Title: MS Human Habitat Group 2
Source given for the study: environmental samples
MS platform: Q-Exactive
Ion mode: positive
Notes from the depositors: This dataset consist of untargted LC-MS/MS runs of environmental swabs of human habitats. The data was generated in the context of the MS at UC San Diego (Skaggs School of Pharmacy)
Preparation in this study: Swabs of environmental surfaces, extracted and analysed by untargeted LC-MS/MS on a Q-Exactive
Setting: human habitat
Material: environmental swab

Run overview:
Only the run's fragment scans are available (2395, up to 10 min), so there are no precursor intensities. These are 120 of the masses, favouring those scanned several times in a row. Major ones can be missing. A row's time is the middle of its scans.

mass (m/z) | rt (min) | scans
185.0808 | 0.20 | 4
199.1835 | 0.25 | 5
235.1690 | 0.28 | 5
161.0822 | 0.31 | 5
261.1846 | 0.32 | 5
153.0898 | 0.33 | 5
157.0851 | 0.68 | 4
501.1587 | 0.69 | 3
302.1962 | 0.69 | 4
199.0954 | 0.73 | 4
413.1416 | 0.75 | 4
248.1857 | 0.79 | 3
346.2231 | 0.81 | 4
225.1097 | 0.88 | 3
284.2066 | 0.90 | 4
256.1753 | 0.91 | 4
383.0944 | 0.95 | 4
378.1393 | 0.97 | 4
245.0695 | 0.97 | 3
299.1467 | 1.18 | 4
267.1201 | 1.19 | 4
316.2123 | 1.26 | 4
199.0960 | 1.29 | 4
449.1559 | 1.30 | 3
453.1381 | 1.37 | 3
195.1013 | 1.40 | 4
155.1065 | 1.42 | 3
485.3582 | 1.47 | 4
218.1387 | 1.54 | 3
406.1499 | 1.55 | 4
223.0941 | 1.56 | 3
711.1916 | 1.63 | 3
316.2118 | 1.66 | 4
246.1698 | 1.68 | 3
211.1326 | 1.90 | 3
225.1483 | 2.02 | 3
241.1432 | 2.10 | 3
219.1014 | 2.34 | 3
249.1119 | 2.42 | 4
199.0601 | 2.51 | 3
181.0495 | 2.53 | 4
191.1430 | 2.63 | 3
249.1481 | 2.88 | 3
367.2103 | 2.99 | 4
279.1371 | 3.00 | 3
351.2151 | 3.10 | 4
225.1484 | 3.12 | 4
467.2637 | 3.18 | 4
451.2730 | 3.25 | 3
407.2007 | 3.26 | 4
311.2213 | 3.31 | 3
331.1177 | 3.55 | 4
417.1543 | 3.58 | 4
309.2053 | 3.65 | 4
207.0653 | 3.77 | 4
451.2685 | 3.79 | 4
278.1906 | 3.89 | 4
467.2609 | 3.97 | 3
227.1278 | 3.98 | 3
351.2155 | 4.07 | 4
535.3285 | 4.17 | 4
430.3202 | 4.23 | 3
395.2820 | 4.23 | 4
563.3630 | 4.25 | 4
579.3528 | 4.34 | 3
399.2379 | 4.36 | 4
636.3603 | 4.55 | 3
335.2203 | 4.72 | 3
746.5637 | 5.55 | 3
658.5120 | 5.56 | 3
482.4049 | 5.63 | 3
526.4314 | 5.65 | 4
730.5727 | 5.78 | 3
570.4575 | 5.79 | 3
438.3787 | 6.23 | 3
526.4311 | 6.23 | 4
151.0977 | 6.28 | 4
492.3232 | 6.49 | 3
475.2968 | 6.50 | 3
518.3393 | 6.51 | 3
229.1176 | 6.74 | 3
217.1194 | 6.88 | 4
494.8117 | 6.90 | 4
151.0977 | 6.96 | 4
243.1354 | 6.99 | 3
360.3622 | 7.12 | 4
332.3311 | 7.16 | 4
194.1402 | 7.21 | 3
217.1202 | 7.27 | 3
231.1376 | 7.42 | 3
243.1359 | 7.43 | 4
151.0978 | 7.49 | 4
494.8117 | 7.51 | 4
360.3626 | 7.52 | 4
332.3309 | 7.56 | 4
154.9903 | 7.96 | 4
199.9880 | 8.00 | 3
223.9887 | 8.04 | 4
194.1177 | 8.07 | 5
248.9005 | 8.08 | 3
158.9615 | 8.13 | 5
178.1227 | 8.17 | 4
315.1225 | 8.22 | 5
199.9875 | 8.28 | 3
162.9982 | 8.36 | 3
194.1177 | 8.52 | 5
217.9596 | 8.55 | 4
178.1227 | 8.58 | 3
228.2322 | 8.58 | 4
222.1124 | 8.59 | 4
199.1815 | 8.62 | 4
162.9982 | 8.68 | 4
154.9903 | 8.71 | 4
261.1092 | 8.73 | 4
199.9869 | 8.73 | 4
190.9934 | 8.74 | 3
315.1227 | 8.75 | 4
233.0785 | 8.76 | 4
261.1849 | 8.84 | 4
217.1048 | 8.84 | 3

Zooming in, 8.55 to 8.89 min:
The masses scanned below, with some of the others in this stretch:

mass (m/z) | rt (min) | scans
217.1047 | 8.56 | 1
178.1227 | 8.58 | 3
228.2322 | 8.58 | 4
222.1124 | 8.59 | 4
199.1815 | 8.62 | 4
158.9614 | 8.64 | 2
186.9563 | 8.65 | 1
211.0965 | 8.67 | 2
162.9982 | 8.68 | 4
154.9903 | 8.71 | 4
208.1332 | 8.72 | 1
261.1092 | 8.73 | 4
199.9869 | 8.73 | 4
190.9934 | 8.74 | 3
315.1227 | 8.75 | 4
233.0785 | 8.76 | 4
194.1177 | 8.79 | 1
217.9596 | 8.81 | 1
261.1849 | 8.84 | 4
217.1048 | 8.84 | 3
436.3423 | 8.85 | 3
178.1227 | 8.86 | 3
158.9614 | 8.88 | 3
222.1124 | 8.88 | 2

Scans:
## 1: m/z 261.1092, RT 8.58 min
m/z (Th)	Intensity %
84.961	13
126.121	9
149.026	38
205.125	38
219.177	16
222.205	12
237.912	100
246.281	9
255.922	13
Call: Reads as inorganic or metal-containing ion. This scan alone may not settle the call. Estimated probability 0.78.

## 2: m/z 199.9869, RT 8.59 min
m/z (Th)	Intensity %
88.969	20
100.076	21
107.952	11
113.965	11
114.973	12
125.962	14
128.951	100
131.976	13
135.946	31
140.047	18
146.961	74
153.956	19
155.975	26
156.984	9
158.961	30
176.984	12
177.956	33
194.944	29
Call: Reads as inorganic or metal-containing ion. Estimated probability 0.80.

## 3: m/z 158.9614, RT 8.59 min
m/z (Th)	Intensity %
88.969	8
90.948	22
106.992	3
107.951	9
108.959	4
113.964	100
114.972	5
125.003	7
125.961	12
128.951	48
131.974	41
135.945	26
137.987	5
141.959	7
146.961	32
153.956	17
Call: Reads as salt cluster ion. Estimated probability 0.80.

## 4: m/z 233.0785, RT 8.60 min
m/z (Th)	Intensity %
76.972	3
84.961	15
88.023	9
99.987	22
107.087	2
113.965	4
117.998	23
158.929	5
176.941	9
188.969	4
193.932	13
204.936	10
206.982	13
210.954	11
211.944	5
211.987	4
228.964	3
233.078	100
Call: Reads as inorganic or metal-containing ion. This scan alone may not settle the call. Estimated probability 0.78.

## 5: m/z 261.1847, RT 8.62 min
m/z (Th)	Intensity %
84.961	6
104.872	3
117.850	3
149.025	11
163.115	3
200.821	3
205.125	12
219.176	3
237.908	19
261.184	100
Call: Ion formula probably C17H25O2+. This spectrum alone may not be enough to confirm it.

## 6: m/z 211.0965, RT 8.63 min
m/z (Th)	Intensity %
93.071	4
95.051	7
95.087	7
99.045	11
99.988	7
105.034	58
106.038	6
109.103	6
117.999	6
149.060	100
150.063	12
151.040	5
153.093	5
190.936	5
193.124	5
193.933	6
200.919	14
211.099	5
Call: Tentatively 2-(2-Hydroxyethoxy)ethyl benzoate, O=C(OCCOCCO)c1ccccc1 (C11H14O4, [M+H]+). Estimated probability 0.58. Class: Benzene and substituted derivatives.
Chance of each structure for C11H14O4 [M+H]+: 2-(2-Hydroxyethoxy)ethyl benzoate, O=C(OCCOCCO)c1ccccc1: 58% | something else: 42%
Peaks: 93.071 C7H9+ | 99.045 C5H7O2+ | 105.034 C7H5O+ | 149.060 C9H9O2+ (C2H6O2 lost) | 211.099 C11H15O4+ (precursor)

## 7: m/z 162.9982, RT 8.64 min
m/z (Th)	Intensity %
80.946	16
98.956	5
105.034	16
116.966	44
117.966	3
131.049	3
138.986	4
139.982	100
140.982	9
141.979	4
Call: Reads as inorganic or metal-containing ion. Estimated probability 0.80.

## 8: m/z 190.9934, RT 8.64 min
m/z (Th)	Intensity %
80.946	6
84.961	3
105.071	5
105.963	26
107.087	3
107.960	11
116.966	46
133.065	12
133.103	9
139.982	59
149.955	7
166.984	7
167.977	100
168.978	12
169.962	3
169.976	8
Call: Reads as inorganic or metal-containing ion. Estimated probability 0.80.

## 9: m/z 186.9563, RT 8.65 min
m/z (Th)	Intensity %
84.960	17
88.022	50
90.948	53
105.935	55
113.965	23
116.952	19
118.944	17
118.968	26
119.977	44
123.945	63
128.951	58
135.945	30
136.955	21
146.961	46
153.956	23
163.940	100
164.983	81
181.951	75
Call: Reads as inorganic or metal-containing ion. Estimated probability 0.80.

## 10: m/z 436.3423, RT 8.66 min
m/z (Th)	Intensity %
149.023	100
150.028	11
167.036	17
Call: C26H46NO4+; most likely C26H42O4 as [M+NH4]+. No structure assigned. Estimated probability 0.84.
Chance of each structure for C26H42O4 [M+NH4]+: Dinonyl phthalate, CCCCCCCCCOC(=O)c1ccccc1C(=O)OCCCCCCCCC: 10% | dinonan-2-yl benzene-1,3-dicarboxylate, CCCCCCCC(C)OC(=O)c1cccc(C(=O)OC(C)CCCCCCC)c1: 3% | Di(2,6-dimethyl-4-heptyl) phthalate, CC(C)CC(CC(C)C)OC(=O)c1ccccc1C(=O)OC(CC(C)C)CC(C)C: 3% | something else: 84%
Peaks: 149.023 C8H5O3+

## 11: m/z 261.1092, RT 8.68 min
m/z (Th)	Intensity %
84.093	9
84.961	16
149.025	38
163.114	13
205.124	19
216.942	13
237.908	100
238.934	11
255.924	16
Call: Reads as inorganic or metal-containing ion. Estimated probability 0.80.

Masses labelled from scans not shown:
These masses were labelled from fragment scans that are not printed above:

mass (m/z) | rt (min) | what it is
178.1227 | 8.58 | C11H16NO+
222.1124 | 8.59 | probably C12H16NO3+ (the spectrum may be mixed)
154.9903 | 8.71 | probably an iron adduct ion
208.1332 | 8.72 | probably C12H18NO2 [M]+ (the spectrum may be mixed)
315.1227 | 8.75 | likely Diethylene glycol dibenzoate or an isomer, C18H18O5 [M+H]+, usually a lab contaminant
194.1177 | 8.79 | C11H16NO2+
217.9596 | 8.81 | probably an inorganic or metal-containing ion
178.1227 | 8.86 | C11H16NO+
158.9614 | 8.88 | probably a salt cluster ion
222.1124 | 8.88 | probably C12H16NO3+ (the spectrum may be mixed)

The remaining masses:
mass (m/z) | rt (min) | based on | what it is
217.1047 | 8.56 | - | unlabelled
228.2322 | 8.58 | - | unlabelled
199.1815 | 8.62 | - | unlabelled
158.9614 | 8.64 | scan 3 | probably a salt cluster ion
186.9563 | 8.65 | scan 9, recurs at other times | probably an inorganic or metal-containing ion (perhaps background, or a peak's tail)
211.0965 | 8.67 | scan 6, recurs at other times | tentatively 2-(2-Hydroxyethoxy)ethyl benzoate, C11H14O4 [M+H]+, usually a lab contaminant (perhaps background, or a peak's tail)
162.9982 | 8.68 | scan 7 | probably an inorganic or metal-containing ion
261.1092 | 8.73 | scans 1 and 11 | probably an inorganic or metal-containing ion
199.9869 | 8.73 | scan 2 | probably an inorganic or metal-containing ion
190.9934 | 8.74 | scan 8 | probably an inorganic or metal-containing ion
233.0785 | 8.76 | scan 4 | probably an inorganic or metal-containing ion
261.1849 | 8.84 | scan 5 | tentatively C17H25O2+
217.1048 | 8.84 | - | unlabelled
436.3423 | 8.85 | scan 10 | probably C26H42O4 [M+NH4]+